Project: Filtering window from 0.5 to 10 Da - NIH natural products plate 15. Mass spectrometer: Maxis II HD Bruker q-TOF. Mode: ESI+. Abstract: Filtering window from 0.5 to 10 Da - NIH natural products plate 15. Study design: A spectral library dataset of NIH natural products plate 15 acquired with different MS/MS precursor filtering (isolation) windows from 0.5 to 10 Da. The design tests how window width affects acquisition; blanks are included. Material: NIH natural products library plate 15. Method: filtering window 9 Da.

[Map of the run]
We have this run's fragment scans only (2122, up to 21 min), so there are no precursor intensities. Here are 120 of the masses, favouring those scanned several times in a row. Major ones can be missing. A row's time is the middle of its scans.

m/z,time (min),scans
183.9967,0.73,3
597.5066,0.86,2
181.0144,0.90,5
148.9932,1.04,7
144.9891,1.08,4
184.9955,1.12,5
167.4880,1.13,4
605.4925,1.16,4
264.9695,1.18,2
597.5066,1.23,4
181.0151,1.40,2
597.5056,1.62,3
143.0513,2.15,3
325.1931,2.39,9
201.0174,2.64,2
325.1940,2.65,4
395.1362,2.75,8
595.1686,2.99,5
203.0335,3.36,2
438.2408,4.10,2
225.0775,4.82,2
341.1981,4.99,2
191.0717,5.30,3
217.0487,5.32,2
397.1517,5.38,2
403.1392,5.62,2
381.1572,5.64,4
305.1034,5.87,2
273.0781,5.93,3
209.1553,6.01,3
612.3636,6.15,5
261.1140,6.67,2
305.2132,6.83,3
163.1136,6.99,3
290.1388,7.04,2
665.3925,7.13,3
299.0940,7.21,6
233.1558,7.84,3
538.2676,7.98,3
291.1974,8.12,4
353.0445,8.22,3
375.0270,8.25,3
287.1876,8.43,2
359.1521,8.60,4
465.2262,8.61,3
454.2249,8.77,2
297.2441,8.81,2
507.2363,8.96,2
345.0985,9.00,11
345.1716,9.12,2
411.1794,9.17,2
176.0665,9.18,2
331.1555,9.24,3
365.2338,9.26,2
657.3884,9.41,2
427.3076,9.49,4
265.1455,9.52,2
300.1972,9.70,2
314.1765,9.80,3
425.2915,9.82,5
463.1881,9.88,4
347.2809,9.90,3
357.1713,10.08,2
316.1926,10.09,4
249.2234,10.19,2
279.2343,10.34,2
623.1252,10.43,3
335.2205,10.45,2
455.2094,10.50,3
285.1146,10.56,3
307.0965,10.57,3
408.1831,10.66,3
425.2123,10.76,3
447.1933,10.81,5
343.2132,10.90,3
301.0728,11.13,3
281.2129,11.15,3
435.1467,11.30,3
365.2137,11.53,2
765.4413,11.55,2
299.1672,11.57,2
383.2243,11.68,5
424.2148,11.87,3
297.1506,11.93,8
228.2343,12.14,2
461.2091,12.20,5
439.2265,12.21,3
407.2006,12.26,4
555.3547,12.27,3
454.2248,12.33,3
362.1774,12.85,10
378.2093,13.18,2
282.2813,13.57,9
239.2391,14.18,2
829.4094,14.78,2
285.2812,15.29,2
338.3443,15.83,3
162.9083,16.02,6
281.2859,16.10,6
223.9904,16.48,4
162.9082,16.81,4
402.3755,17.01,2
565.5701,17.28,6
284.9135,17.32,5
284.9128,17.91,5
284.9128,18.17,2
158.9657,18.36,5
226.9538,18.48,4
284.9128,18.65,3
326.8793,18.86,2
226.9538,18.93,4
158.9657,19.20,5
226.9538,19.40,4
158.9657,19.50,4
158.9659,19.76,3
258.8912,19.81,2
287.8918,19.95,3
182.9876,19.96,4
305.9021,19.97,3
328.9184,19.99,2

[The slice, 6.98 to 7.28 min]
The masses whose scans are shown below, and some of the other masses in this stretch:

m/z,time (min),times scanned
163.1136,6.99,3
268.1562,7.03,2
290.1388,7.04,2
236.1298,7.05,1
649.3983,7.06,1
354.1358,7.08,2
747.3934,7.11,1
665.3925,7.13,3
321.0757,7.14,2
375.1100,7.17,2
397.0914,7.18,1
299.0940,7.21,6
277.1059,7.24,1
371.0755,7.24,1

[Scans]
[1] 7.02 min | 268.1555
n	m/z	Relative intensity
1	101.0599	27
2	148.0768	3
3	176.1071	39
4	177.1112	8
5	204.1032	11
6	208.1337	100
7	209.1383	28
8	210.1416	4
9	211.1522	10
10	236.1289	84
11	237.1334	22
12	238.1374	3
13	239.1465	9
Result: Ion C14H22NO4+, likely [M+H]+ of C14H21NO4; structure open. Confidence 0.98.
Assigned peaks:
101.0599 = C5H9O2+
176.1071 = C11H14NO+
204.1032 = C12H14NO2+
208.1337 = C12H18NO2+
236.1289 = C13H18NO3+

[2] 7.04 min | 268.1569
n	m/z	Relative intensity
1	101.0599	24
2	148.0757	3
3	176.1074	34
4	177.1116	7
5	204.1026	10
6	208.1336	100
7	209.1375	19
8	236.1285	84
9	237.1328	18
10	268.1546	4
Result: Ion C14H22NO4+, likely [M+H]+ of C14H21NO4; structure open. Confidence 0.98.
Assigned peaks:
101.0599 = C5H9O2+
176.1074 = C11H14NO+
204.1026 = C12H14NO2+
208.1336 = C12H18NO2+
236.1285 = C13H18NO3+
268.1546 = precursor

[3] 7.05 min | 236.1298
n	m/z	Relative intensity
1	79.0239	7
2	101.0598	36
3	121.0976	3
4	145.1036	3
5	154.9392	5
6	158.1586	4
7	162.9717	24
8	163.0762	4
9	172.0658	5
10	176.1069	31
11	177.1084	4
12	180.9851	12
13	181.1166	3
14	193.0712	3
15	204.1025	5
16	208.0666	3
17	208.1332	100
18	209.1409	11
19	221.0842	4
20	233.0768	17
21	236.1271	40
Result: Ion formula C13H18NO3+; adduct and structure open. Confidence 0.96.
Assigned peaks:
101.0598 = C5H9O2+
163.0762 = C10H11O2+
176.1069 = C11H14NO+
204.1025 = C12H14NO2+
208.1332 = C12H18NO2+
236.1271 = precursor

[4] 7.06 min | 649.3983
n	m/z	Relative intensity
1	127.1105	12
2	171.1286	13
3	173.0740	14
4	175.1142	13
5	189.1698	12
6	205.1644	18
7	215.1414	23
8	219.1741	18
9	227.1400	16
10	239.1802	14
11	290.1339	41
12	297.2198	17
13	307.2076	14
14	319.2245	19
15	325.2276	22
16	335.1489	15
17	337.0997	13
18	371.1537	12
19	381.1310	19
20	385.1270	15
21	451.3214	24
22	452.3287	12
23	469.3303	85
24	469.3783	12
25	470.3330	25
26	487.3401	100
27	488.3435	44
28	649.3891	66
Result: Mass differences fit C6H10O5 to 487.3401, C6H12O6 to 469.3303. No confident formula. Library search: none.

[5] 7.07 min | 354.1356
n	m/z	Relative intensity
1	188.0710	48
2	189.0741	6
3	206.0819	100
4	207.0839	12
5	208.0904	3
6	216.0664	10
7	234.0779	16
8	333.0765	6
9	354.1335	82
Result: Ion formula C20H20NO5+; adduct and structure open. Confidence 1.00.
Assigned peaks:
188.0710 = C11H10NO2+
206.0819 = C11H12NO3+
216.0664 = C12H10NO3+
354.1335 = precursor

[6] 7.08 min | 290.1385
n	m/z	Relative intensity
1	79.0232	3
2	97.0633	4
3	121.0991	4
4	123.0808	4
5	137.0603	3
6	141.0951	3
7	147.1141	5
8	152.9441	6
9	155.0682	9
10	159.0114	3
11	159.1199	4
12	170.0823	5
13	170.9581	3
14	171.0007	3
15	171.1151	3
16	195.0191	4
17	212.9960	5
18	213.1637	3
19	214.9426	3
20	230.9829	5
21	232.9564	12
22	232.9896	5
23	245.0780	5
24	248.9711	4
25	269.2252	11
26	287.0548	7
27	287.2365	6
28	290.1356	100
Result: Elutes with scan 1, and the two masses fit one molecule, C14H21NO4, as [M+H]+ there and [M+Na]+ here. That would make the ion C14H21NNaO4+.

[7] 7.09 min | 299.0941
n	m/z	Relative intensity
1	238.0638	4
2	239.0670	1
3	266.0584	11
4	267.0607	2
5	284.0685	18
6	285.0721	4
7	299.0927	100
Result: [M+H]+, C17H14O5, COc1cc2oc(-c3ccccc3)cc(=O)c2c(O)c1OC, 5-hydroxy-6,7-dimethoxyflavone [level 2].
Assigned peaks:
238.0638 = C15H10O3+•
266.0584 = C16H10O4+•
284.0685 = C16H12O5+•
299.0927 = precursor

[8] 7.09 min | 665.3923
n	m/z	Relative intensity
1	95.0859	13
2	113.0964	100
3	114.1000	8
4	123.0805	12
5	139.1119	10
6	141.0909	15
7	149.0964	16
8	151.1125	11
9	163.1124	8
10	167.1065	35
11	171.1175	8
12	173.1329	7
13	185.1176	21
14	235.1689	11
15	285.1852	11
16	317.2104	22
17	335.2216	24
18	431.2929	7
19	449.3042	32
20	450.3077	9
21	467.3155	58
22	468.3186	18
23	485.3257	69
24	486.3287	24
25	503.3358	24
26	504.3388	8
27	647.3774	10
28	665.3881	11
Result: Ion formula C36H57O11+; adduct and structure open. Confidence 1.00.
Assigned peaks:
95.0859 = C7H11+
113.0964 = C7H13O+
123.0805 = C8H11O+
139.1119 = C9H15O+
141.0909 = C8H13O2+
149.0964 = C10H13O+
151.1125 = C10H15O+
163.1124 = C11H15O+
167.1065 = C10H15O2+
171.1175 = C13H15+
173.1329 = C13H17+
185.1176 = C10H17O3+
235.1689 = C15H23O2+
285.1852 = C19H25O2+
317.2104 = C20H29O3+
335.2216 = C20H31O4+
467.3155 = C30H43O4+
485.3257 = C30H45O5+
503.3358 = C30H47O6+
647.3774 = C36H55O10+
665.3881 = precursor

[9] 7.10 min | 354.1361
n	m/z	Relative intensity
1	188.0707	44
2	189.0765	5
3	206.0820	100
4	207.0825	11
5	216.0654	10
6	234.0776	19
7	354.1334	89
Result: Ion formula C20H20NO5+; adduct and structure open. Confidence 1.00. Likely class: Isoquinolines and derivatives.
Assigned peaks:
188.0707 = C11H10NO2+
206.0820 = C11H12NO3+
216.0654 = C12H10NO3+
234.0776 = C12H12NO4+
354.1334 = precursor

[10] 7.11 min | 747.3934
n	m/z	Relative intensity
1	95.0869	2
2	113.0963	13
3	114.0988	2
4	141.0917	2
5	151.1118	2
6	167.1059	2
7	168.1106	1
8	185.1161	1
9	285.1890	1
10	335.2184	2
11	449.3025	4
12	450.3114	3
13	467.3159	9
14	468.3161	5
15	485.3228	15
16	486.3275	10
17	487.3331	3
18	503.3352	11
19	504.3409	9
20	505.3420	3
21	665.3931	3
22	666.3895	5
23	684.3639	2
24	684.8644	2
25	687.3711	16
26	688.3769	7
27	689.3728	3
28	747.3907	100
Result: Mass differences fit C2H4O2 to 687.3711. Small ions: 141.0917 C8H13O2+, 113.0963 C7H13O+. No confident formula. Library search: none.

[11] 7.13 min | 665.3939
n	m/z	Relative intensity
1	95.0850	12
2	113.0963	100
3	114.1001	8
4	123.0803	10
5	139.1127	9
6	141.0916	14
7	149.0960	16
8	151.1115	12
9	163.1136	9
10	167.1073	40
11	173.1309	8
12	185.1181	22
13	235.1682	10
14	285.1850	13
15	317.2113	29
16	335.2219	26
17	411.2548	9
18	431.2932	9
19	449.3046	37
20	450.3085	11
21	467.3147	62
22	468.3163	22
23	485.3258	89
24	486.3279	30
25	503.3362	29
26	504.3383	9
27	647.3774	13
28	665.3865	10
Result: Ion formula C36H57O11+; adduct and structure open. Confidence 1.00.
Assigned peaks:
95.0850 = C7H11+
113.0963 = C7H13O+
123.0803 = C8H11O+
139.1127 = C9H15O+
141.0916 = C8H13O2+
149.0960 = C10H13O+
151.1115 = C10H15O+
167.1073 = C10H15O2+
185.1181 = C10H17O3+
285.1850 = C19H25O2+
317.2113 = C20H29O3+
335.2219 = C20H31O4+
411.2548 = C26H35O4+
467.3147 = C30H43O4+
485.3258 = C30H45O5+
503.3362 = C30H47O6+
647.3774 = C36H55O10+
665.3865 = precursor

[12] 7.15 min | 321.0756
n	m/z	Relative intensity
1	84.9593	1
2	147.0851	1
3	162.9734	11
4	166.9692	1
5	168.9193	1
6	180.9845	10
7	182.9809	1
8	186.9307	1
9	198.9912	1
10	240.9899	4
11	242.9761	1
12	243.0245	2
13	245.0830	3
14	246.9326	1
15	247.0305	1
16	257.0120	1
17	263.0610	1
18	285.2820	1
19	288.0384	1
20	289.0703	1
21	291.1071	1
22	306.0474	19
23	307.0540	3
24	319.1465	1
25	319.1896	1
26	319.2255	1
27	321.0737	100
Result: Comes out with scan 7, and the two masses fit one molecule, C17H14O5, as [M+H]+ there and [M+Na]+ here. The ion is then C17H14NaO5+.

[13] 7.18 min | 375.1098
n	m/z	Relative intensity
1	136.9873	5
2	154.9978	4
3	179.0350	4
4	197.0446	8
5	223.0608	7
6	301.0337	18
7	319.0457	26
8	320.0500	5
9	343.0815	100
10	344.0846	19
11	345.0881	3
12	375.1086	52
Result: Ion formula C19H19O8+; adduct and structure open. Confidence 0.99.
Assigned peaks:
179.0350 = C9H7O4+
197.0446 = C9H9O5+
223.0608 = C11H11O5+
301.0337 = C15H9O7+
319.0457 = C15H11O8+
343.0815 = C18H15O7+
375.1086 = precursor

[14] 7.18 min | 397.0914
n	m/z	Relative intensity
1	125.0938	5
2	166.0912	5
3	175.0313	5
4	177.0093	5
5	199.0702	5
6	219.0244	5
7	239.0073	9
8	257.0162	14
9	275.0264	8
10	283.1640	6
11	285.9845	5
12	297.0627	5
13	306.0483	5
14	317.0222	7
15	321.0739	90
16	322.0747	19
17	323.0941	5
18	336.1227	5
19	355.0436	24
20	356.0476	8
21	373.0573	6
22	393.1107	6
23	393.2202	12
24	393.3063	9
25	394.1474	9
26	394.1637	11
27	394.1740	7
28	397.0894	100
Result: Tentative composition C19H18NaO8+. Confidence 0.80.
Assigned peaks:
321.0739 = C17H14NaO5+
355.0436 = C16H12NaO8+
397.0894 = precursor

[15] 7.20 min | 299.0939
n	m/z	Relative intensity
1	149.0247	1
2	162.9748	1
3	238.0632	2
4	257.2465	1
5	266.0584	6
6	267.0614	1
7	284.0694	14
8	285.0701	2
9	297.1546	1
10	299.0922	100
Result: Neutral formula C17H14O5 ([M+H]+); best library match 5-hydroxy-6,7-dimethoxyflavone, SMILES COc1cc2oc(-c3ccccc3)cc(=O)c2c(O)c1OC.
Assigned peaks:
238.0632 = C15H10O3+•
266.0584 = C16H10O4+•
284.0694 = C16H12O5+•
299.0922 = precursor

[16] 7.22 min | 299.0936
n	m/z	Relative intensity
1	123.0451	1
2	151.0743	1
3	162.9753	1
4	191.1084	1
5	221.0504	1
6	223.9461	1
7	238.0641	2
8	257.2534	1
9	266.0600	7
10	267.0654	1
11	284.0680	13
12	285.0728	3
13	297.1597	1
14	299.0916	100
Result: Likely 5-hydroxy-6,7-dimethoxyflavone, COc1cc2oc(-c3ccccc3)cc(=O)c2c(O)c1OC or a close isomer (C17H14O5, [M+H]+). Confidence 0.73.
Ranked candidates for C17H14O5 [M+H]+:
5-hydroxy-6,7-dimethoxyflavone, COc1cc2oc(-c3ccccc3)cc(=O)c2c(O)c1OC, p=42%
7-Hydroxy-5,6-Dimethoxyflavone, COc1c(O)cc2oc(-c3ccccc3)cc(=O)c2c1OC, p=3%
something else, p=55%
Assigned peaks:
123.0451 = C7H7O2+
238.0641 = C15H10O3+•
284.0680 = C16H12O5+•
299.0916 = precursor

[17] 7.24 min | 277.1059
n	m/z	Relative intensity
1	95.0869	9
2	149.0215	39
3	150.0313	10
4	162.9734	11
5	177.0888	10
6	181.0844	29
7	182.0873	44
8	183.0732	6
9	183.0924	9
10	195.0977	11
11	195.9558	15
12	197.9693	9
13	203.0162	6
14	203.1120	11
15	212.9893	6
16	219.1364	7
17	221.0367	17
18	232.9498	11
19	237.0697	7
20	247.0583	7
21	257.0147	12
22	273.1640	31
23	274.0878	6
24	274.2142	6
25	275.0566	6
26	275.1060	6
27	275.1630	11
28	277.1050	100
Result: Tentative composition C13H18NaO5+. A better scan would help confirm this.

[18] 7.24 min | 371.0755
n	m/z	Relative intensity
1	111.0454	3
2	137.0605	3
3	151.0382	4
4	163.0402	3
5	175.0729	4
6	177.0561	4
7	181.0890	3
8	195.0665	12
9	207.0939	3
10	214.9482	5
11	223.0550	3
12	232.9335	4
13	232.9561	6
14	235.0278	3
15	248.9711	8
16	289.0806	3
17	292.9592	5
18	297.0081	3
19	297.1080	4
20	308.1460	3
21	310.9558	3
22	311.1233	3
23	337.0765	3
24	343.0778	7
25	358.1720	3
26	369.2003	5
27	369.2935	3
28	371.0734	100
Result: Mass differences fit CO to 343.0778. Small ions: 137.0605 C8H9O2+. No confident formula. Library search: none.

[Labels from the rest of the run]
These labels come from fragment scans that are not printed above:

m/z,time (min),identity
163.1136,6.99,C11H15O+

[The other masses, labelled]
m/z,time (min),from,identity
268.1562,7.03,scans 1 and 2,probably C14H21NO4 [M+H]+
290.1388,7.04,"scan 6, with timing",probably [M+Na]+ of the molecule that gives 268.1562 (C14H21NO4)
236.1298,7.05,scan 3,C13H18NO3+
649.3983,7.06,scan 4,unassigned
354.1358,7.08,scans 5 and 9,C20H20NO5+
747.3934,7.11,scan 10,unassigned
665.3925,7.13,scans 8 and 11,C36H57O11+
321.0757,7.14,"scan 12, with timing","probably [M+Na]+ of the molecule that gives 299.0940 (putatively 5-hydroxy-6,7-dimethoxyflavone)"
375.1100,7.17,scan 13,C19H19O8+
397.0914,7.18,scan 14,tentatively C19H18NaO8+
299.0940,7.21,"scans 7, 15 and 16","putatively 5-hydroxy-6,7-dimethoxyflavone, C17H14O5 [M+H]+"
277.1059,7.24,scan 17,tentatively C13H18NaO5+
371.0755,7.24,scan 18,unassigned

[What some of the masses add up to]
- At 7.03 min, 2 masses probably come from one molecule, C14H21NO4: 268.1562 [M+H]+ and 290.1388 [M+Na]+.
- At 7.21 min, 2 masses probably come from one molecule, putatively 5-hydroxy-6,7-dimethoxyflavone (C17H14O5): 299.0940 [M+H]+ and 321.0757 [M+Na]+.